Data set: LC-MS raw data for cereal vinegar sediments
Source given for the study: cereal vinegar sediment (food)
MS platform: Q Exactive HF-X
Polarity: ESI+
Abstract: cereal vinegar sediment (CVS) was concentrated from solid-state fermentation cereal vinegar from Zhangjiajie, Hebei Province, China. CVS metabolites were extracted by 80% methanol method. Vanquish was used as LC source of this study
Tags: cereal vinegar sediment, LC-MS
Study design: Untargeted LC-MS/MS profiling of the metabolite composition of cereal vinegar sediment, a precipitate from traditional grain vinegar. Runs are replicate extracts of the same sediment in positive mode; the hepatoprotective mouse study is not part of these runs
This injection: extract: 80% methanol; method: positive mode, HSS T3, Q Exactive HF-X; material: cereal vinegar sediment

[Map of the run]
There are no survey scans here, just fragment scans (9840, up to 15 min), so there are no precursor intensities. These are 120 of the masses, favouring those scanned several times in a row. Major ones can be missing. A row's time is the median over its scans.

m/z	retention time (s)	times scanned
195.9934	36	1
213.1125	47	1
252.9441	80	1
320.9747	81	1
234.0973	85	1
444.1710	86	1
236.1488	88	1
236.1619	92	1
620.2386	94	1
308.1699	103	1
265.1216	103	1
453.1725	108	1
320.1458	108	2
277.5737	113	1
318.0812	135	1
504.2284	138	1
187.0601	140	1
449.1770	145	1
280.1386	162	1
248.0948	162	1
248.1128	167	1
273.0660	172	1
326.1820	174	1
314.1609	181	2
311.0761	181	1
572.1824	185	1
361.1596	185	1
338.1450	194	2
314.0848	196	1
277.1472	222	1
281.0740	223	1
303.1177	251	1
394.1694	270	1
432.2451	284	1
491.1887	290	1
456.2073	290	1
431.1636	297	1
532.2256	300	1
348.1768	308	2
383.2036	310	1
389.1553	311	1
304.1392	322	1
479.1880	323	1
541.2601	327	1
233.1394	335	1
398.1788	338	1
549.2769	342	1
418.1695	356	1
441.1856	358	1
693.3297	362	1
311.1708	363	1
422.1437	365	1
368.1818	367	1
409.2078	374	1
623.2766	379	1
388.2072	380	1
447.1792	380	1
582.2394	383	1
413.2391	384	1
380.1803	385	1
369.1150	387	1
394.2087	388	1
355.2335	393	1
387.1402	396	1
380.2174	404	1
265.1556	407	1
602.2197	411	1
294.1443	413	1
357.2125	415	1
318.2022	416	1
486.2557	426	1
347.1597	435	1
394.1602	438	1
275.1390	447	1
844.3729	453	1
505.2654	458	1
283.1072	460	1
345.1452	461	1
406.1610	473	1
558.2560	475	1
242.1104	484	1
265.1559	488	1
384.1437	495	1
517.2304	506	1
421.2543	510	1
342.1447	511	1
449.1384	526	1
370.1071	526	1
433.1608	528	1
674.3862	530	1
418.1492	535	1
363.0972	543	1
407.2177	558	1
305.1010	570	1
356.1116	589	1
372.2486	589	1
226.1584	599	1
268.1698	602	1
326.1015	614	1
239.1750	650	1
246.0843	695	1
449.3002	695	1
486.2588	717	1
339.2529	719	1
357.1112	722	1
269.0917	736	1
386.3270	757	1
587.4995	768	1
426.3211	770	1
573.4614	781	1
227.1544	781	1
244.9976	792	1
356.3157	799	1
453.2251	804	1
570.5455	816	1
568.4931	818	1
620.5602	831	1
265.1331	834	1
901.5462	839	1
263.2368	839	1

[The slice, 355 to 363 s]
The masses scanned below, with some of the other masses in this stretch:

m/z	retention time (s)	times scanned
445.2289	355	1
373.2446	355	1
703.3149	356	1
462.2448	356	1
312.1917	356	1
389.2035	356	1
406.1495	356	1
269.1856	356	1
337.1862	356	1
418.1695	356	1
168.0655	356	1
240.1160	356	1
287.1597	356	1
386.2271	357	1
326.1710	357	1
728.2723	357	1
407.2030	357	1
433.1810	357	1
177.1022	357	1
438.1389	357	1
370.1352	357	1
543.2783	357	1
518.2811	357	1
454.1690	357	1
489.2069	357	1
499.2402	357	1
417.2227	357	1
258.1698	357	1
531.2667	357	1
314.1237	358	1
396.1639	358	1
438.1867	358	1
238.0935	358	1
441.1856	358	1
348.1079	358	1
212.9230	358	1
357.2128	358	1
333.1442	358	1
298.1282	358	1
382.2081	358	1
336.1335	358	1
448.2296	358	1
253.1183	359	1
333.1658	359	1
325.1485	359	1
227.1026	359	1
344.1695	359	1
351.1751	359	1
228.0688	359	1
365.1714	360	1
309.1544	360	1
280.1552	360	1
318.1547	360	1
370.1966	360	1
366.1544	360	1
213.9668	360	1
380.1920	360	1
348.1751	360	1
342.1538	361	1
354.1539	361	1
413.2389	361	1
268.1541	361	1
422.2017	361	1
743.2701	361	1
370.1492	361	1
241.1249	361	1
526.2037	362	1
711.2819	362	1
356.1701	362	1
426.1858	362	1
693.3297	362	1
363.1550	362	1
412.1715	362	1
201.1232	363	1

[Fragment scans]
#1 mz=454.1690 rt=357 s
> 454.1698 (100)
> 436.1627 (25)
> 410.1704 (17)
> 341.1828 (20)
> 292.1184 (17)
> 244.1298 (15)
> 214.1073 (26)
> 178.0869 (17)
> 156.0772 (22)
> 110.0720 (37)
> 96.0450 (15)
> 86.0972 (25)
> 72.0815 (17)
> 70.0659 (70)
Neutral losses: C6H10O5 to 292.1184. Small ions: 156.0772 C6H10N3O2+, 110.0720 C5H8N3+, 96.0450 C5H6NO+, 86.0972 C5H12N+, 72.0815 C4H10N+, 70.0659 C4H8N+.

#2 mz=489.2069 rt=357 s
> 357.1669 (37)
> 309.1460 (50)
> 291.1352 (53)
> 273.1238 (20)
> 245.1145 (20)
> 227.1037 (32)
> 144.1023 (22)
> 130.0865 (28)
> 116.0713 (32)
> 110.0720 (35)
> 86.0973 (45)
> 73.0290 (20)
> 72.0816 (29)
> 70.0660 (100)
Neutral losses: C5H8O4 to 357.1669, C6H12O6 to 309.1460. Small ions: 144.1023 C7H14NO2+, 130.0865 C6H12NO2+, 116.0713 C5H10NO2+, 110.0720 C5H8N3+, 86.0973 C5H12N+, 73.0290 C3H5O2+, 72.0816 C4H10N+, 70.0660 C4H8N+.

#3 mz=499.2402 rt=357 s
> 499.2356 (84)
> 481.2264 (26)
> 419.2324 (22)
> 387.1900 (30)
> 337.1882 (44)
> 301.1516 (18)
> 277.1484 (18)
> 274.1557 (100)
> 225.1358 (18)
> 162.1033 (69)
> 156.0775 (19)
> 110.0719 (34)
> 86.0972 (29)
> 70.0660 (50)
Neutral losses: C6H10O5 to 337.1882. Small ions: 162.1033 C9H12N3+, 156.0775 C6H10N3O2+, 110.0719 C5H8N3+, 86.0972 C5H12N+, 70.0660 C4H8N+. Ranked ion formulas (unconfirmed): C22H35N4O9+ 0.16; C23H39N4O4S2+ 0.15.

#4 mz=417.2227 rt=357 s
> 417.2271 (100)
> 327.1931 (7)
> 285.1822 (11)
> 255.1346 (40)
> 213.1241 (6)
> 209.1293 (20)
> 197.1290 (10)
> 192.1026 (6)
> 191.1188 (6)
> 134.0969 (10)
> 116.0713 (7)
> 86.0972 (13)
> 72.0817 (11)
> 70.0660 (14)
Neutral losses: C5H8O4 to 285.1822. Ranked ion formulas (unconfirmed): C19H33N2O8+ 0.59. If C19H33N2O8+: fragment formulas: 327.1931 C16H27N2O5+, 285.1822 C14H25N2O4+, 255.1346 C12H19N2O4+, 213.1241 C10H17N2O3+, 209.1293 C11H17N2O2+, 197.1290 C10H17N2O2+, 192.1026 C11H14NO2+, 191.1188 C11H15N2O+, 134.0969 C9H12N+, 116.0713 C5H10NO2+, 86.0972 C5H12N+, 72.0817 C4H10N+, 70.0660 C4H8N+.

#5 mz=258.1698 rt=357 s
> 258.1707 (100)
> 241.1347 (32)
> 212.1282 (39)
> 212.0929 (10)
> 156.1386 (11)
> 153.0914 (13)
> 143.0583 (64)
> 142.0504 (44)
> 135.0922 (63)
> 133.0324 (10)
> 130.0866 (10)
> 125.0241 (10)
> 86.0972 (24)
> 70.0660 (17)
Best ion formula, uncertain: C13H24NO4+. Confidence 0.58.
Peaks: m/z 70.0660 C4H8N+; m/z 86.0972 C5H12N+; m/z 125.0241 C6H5O3+; m/z 130.0866 C6H12NO2+; m/z 142.0504 C6H8NO3+; m/z 153.0914 C9H13O2+; m/z 156.1386 C9H18NO+; m/z 212.1282 C11H18NO3+ loss of C2H6O; m/z 258.1707 C13H24NO4+ (precursor)

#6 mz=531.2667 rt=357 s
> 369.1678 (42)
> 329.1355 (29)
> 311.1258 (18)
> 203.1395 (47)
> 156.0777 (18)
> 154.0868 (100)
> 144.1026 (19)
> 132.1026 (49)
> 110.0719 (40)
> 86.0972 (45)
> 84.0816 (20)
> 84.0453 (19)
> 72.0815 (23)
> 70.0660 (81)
Small ions: 156.0777 C6H10N3O2+, 154.0868 C8H12NO2+, 144.1026 C7H14NO2+, 132.1026 C6H14NO2+, 110.0719 C5H8N3+, 86.0972 C5H12N+, 84.0816 C5H10N+, 84.0453 C4H6NO+, 72.0815 C4H10N+.

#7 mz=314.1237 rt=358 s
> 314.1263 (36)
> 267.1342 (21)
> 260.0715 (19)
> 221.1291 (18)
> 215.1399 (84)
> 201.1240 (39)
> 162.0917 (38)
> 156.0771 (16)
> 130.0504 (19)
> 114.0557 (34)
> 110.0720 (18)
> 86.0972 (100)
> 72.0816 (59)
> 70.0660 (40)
Best ion formula, uncertain: C14H20NO7+. Confidence 0.56.
Peaks: m/z 70.0660 C4H8N+; m/z 72.0816 C4H10N+; m/z 86.0972 C5H12N+; m/z 114.0557 C5H8NO2+; m/z 130.0504 C5H8NO3+; m/z 162.0917 C10H12NO+; m/z 314.1263 C14H20NO7+ (precursor)

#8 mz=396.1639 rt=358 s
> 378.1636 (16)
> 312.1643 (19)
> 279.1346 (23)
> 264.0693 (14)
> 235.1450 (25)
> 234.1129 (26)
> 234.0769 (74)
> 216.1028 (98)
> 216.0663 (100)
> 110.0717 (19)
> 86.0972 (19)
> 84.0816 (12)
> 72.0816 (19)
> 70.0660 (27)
Neutral losses: C6H10O5 to 234.1129, C6H12O6 to 216.1028. Small ions: 110.0717 C5H8N3+, 86.0972 C5H12N+, 84.0816 C5H10N+, 72.0816 C4H10N+.

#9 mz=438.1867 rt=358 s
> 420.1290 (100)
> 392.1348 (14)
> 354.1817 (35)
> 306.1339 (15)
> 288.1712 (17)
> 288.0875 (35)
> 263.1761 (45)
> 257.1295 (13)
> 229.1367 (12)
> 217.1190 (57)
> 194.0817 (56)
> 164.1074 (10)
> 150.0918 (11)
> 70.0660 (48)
Small ions: 164.1074 C10H14NO+, 150.0918 C9H12NO+, 70.0660 C4H8N+.

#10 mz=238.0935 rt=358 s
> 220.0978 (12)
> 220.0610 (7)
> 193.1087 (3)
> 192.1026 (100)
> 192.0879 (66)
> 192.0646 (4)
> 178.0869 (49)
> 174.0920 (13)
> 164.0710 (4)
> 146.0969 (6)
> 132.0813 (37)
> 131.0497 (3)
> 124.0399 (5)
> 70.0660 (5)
Best ion formula, uncertain: C9H12N5O3+. The call may need more than this one scan. Much of the strong signal is not assigned to this ion.

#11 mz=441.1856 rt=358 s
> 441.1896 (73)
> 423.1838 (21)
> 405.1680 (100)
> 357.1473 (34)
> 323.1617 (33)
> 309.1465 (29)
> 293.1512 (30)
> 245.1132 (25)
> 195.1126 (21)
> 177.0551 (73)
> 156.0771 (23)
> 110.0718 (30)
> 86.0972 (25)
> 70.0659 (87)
Small ions: 156.0771 C6H10N3O2+, 110.0718 C5H8N3+, 86.0972 C5H12N+, 70.0659 C4H8N+.

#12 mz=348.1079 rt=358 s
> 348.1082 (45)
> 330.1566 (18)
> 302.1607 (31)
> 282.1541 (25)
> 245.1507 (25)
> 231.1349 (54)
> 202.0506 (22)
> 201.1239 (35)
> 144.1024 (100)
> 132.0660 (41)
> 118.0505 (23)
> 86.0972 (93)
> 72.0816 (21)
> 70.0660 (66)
Neutral losses: C6H10O4 to 202.0506. Small ions: 144.1024 C7H14NO2+, 132.0660 C5H10NO3+, 118.0505 C4H8NO3+, 86.0972 C5H12N+, 72.0816 C4H10N+, 70.0660 C4H8N+.

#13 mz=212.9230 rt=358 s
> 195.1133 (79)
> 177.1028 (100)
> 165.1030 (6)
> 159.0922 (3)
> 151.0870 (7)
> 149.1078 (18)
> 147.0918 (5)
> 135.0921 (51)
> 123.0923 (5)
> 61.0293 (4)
Not annotated.

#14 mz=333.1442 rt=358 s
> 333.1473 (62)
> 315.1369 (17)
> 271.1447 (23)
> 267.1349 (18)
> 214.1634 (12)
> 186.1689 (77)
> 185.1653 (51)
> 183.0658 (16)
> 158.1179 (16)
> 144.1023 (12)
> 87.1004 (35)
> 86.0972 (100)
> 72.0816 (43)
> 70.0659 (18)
Best ion formula, uncertain: C17H21N2O5+. This ion alone may not settle the call. Confidence 0.66.
Peaks: m/z 70.0659 C4H8N+; m/z 72.0816 C4H10N+; m/z 86.0972 C5H12N+; m/z 144.1023 C7H14NO2+; m/z 158.1179 C8H16NO2+; m/z 183.0658 C9H11O4+; m/z 267.1349 C13H19N2O4+ loss of C4H2O; m/z 271.1447 C16H19N2O2+ loss of CH2O3; m/z 333.1473 C17H21N2O5+ (precursor)

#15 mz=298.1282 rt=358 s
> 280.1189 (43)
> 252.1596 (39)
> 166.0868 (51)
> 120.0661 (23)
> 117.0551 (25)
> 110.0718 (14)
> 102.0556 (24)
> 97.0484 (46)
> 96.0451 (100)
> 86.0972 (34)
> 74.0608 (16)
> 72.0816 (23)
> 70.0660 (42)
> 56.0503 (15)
Best ion formula, uncertain: C14H20NO6+. Confidence 0.52.
Peaks: m/z 56.0503 C3H6N+; m/z 70.0660 C4H8N+; m/z 72.0816 C4H10N+; m/z 74.0608 C3H8NO+; m/z 86.0972 C5H12N+; m/z 96.0451 C5H6NO+; m/z 102.0556 C4H8NO2+; m/z 117.0551 C5H9O3+; m/z 120.0661 C4H10NO3+; m/z 166.0868 C9H12NO2+; m/z 280.1189 C14H18NO5+ loss of H2O

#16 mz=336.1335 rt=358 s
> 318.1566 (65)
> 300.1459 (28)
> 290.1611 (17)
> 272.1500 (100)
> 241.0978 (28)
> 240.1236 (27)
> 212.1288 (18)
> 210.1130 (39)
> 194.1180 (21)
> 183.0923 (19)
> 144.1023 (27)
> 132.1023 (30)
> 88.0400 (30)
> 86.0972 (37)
Small ions: 144.1023 C7H14NO2+, 132.1023 C6H14NO2+, 88.0400 C3H6NO2+, 86.0972 C5H12N+.

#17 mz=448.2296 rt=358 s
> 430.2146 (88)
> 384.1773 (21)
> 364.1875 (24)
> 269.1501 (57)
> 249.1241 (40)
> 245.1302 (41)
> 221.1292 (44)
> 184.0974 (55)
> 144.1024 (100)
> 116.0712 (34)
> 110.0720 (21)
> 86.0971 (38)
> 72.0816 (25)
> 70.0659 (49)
Small ions: 144.1024 C7H14NO2+, 116.0712 C5H10NO2+, 110.0720 C5H8N3+, 86.0971 C5H12N+, 72.0816 C4H10N+, 70.0659 C4H8N+.

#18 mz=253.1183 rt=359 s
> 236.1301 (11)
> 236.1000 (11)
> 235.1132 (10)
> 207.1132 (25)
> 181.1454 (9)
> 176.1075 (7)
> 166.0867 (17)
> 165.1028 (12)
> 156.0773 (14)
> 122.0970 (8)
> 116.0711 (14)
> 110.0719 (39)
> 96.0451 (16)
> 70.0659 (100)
Neutral losses: CH2O2 to 207.1132. Small ions: 165.1028 C9H13N2O+, 122.0970 C8H12N+, 116.0711 C5H10NO2+, 110.0719 C5H8N3+, 96.0451 C5H6NO+, 70.0659 C4H8N+.

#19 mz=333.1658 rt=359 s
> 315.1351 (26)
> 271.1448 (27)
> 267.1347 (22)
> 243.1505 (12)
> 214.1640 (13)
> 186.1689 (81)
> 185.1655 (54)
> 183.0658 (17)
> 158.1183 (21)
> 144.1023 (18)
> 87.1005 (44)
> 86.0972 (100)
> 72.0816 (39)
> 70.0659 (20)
Best ion formula, uncertain: C14H25N2O7+. Confidence 0.51.
Peaks: m/z 70.0659 C4H8N+; m/z 72.0816 C4H10N+; m/z 86.0972 C5H12N+; m/z 144.1023 C7H14NO2+; m/z 158.1183 C8H16NO2+; m/z 183.0658 C9H11O4+; m/z 185.1655 C10H21N2O+; m/z 267.1347 C13H19N2O4+

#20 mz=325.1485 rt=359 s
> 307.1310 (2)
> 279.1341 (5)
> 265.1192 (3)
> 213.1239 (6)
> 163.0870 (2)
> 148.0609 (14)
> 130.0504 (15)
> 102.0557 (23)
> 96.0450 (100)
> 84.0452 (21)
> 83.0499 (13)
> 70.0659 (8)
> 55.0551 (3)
Small ions: 130.0504 C5H8NO3+, 102.0557 C4H8NO2+, 96.0450 C5H6NO+, 84.0452 C4H6NO+, 83.0499 C5H7O+, 70.0659 C4H8N+.

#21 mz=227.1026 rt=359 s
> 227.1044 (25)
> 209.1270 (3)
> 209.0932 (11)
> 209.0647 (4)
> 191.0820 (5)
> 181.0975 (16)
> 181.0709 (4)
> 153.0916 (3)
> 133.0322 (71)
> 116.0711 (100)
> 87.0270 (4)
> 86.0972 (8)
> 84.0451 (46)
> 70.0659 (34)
Ion C10H15N2O4+, likely [M+H]+ of C10H14N2O4; structure open. Confidence 0.88. Class: Carboxylic acids and derivatives.
Peaks: m/z 70.0659 C4H8N+; m/z 84.0451 C4H6NO+; m/z 86.0972 C5H12N+; m/z 116.0711 C5H10NO2+; m/z 181.0975 C9H13N2O2+ loss of CH2O2; m/z 191.0820 C10H11N2O2+ loss of 2 H2O; m/z 209.0932 C10H13N2O3+ loss of H2O; m/z 227.1044 C10H15N2O4+ (precursor)

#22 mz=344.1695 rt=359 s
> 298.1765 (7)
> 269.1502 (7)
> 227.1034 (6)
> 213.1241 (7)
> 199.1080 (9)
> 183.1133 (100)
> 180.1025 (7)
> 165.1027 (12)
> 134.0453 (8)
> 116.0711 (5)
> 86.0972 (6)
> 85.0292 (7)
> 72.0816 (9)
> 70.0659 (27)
Small ions: 165.1027 C9H13N2O+, 86.0972 C5H12N+, 85.0292 C4H5O2+, 72.0816 C4H10N+, 70.0659 C4H8N+.

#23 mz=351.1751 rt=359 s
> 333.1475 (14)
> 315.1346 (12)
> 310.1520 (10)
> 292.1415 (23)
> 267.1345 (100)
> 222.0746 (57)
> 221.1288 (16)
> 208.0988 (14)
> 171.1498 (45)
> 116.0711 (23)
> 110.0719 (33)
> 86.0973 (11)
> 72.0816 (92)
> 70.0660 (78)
Small ions: 171.1498 C9H19N2O+, 116.0711 C5H10NO2+, 110.0719 C5H8N3+, 86.0973 C5H12N+, 72.0816 C4H10N+, 70.0660 C4H8N+. Ranked ion formulas (unconfirmed): C14H27N2O8+ 0.08.

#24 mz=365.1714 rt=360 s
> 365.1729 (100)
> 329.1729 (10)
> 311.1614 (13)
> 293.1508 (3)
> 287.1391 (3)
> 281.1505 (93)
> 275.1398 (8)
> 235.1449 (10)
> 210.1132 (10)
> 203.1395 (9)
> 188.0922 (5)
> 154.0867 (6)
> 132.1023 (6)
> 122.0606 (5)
Small ions: 154.0867 C8H12NO2+, 132.1023 C6H14NO2+, 122.0606 C7H8NO+. Ranked ion formulas (unconfirmed): C18H25N2O6+ 0.24.

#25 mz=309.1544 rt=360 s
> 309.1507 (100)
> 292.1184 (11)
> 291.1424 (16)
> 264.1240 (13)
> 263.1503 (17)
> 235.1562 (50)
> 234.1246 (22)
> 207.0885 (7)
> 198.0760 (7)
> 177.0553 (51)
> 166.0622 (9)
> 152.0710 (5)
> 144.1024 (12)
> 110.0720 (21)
Neutral losses: CH2O2 to 263.1503, C2H2O3 to 235.1562, C2H5NO2 to 234.1246. Small ions: 152.0710 C8H10NO2+, 144.1024 C7H14NO2+, 110.0720 C5H8N3+.

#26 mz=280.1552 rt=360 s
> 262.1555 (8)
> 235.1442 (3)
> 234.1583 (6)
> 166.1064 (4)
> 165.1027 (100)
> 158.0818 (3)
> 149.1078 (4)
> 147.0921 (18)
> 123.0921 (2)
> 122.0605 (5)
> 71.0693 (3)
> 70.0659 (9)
Small ions: 147.0921 C9H11N2+, 70.0659 C4H8N+.

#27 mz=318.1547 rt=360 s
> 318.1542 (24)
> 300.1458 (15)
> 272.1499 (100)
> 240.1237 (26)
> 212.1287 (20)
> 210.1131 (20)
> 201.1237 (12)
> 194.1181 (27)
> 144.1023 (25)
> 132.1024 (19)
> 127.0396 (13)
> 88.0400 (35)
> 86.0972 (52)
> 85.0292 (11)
Composition C14H24NO7+; not identified further. Confidence 0.99. Class: Carboxylic acids and derivatives.
Peaks: m/z 85.0292 C4H5O2+; m/z 86.0972 C5H12N+; m/z 88.0400 C3H6NO2+; m/z 127.0396 C6H7O3+; m/z 132.1024 C6H14NO2+; m/z 144.1023 C7H14NO2+; m/z 194.1181 C11H16NO2+; m/z 210.1131 C11H16NO3+; m/z 212.1287 C11H18NO3+; m/z 240.1237 C12H18NO4+ loss of C2H6O3; m/z 272.1499 C13H22NO5+ loss of CH2O2; m/z 300.1458 C14H22NO6+ loss of H2O; m/z 318.1542 C14H24NO7+ (precursor)

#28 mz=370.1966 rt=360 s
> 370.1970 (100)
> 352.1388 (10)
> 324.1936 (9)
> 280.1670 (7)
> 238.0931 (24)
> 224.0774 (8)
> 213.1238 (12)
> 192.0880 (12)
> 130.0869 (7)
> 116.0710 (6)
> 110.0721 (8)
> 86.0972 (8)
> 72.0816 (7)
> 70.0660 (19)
Neutral losses: CH2O2 to 324.1936. Small ions: 130.0869 C6H12NO2+, 116.0710 C5H10NO2+, 110.0721 C5H8N3+, 86.0972 C5H12N+, 72.0816 C4H10N+, 70.0660 C4H8N+.

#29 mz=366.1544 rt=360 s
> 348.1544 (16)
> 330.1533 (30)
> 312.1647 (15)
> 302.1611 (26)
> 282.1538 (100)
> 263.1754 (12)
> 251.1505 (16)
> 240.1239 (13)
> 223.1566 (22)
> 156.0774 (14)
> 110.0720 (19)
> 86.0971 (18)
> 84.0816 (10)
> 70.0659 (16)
Best ion formula, uncertain: C18H24NO7+. This ion alone may not settle the call.

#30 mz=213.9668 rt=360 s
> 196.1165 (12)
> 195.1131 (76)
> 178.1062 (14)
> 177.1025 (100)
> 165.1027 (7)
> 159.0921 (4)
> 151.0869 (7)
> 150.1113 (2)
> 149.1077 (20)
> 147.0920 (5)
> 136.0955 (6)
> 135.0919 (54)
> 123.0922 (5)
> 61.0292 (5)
Not annotated.

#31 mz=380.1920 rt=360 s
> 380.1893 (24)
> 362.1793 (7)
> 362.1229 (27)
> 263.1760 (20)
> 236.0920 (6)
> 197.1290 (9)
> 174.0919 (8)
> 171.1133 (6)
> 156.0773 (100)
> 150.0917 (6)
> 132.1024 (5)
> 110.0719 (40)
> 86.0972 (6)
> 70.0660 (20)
Small ions: 171.1133 C8H15N2O2+, 156.0773 C6H10N3O2+, 150.0917 C9H12NO+, 132.1024 C6H14NO2+, 110.0719 C5H8N3+, 86.0972 C5H12N+, 70.0660 C4H8N+. Ranked ion formulas (unconfirmed): C17H26N5O5+ 0.48.

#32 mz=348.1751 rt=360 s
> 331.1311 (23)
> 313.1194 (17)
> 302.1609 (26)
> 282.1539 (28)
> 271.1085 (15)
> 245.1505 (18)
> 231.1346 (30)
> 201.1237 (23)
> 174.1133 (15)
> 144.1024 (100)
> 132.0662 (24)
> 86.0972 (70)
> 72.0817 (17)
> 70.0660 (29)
Small ions: 174.1133 C8H16NO3+, 144.1024 C7H14NO2+, 132.0662 C5H10NO3+, 86.0972 C5H12N+, 70.0660 C4H8N+. Ranked ion formulas (unconfirmed): C16H31NO3PS+ 0.27.

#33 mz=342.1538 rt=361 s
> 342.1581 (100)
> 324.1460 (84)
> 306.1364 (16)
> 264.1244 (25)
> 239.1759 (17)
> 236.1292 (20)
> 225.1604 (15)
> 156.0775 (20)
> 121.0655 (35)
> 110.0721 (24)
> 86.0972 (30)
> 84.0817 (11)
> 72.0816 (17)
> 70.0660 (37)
Neutral losses: H2O to 324.1460. Ranked ion formulas (unconfirmed): C16H24NO7+ 0.85. The first would be C16H23NO7 as [M+H]+. If C16H24NO7+: assigned ions: 324.1460 C16H22NO6+, 264.1244 C14H18NO4+, 236.1292 C13H18NO3+, 121.0655 C8H9O+, 86.0972 C5H12N+, 84.0817 C5H10N+, 72.0816 C4H10N+, 70.0660 C4H8N+.

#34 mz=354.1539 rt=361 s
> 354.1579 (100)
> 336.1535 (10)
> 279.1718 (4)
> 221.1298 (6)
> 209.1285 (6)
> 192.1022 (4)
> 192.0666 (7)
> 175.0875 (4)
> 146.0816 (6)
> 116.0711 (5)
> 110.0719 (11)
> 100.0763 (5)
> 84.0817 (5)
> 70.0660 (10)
Neutral losses: C6H10O5 to 192.1022. Small ions: 146.0816 C6H12NO3+, 116.0711 C5H10NO2+, 110.0719 C5H8N3+, 100.0763 C5H10NO+.

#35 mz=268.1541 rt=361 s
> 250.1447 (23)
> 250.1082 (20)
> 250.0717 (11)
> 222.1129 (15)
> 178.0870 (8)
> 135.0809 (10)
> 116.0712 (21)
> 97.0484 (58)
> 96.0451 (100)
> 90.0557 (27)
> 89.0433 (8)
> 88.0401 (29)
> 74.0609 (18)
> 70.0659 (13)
Neutral losses: H2O to 250.1447, C2H6O to 222.1129. Small ions: 135.0809 C9H11O+, 116.0712 C5H10NO2+, 96.0451 C5H6NO+, 90.0557 C3H8NO2+, 88.0401 C3H6NO2+, 74.0609 C3H8NO+, 70.0659 C4H8N+.

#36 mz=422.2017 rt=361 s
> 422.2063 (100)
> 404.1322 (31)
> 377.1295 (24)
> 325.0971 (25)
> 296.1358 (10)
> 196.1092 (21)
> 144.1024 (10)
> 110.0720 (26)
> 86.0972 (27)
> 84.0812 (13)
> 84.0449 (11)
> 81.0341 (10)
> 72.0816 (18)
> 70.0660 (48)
Small ions: 144.1024 C7H14NO2+, 110.0720 C5H8N3+, 86.0972 C5H12N+, 84.0812 C5H10N+, 84.0449 C4H6NO+, 81.0341 C5H5O+, 72.0816 C4H10N+, 70.0660 C4H8N+.

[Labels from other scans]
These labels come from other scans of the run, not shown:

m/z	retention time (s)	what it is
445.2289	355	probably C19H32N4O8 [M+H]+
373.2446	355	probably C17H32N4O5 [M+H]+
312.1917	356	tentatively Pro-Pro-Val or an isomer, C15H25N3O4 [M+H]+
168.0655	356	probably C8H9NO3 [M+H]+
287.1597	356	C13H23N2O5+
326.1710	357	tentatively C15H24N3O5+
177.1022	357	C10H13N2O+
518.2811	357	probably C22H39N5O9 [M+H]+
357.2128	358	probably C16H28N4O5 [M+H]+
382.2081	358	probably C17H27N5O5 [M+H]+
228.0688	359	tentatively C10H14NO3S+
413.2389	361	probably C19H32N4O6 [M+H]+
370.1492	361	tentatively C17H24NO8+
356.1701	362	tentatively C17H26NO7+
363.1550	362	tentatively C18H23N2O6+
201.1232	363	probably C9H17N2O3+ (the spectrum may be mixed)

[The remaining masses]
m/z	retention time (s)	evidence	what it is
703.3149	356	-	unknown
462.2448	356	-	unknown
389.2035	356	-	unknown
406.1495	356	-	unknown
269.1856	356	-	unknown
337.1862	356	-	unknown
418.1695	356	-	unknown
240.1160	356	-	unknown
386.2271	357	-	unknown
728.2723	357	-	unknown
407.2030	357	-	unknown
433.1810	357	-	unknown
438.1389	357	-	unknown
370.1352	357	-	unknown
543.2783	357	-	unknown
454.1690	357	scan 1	unknown
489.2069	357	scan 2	unknown
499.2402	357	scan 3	unknown
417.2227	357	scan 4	unknown
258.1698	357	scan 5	tentatively C13H24NO4+
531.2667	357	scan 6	unknown
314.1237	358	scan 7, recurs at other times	tentatively C14H20NO7+ (perhaps background, or a peak's tail)
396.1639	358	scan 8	unknown
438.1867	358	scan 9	unknown
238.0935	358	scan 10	tentatively C9H12N5O3+ (the spectrum may be mixed)
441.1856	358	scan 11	unknown
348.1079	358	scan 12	unknown
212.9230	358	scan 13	unknown
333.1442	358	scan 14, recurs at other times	tentatively C17H21N2O5+ (perhaps background, or a peak's tail)
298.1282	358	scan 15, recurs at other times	tentatively C14H20NO6+ (perhaps background, or a peak's tail)
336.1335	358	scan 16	unknown
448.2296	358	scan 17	unknown
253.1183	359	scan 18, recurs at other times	unknown (perhaps background, or a peak's tail)
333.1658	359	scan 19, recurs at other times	tentatively C14H25N2O7+ (perhaps background, or a peak's tail)
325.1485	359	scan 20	unknown
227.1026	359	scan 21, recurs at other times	probably C10H14N2O4 [M+H]+ (perhaps background, or a peak's tail)
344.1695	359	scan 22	unknown
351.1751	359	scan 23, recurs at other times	unknown (perhaps background, or a peak's tail)
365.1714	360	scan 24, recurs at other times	unknown (perhaps background, or a peak's tail)
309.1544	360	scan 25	unknown
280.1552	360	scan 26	unknown
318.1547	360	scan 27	C14H24NO7+
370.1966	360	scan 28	unknown
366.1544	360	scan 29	tentatively C18H24NO7+
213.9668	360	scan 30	unknown
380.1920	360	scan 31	unknown
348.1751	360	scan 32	unknown
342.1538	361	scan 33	unknown
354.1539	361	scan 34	unknown
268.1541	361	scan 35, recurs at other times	unknown (perhaps background, or a peak's tail)
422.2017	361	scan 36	unknown
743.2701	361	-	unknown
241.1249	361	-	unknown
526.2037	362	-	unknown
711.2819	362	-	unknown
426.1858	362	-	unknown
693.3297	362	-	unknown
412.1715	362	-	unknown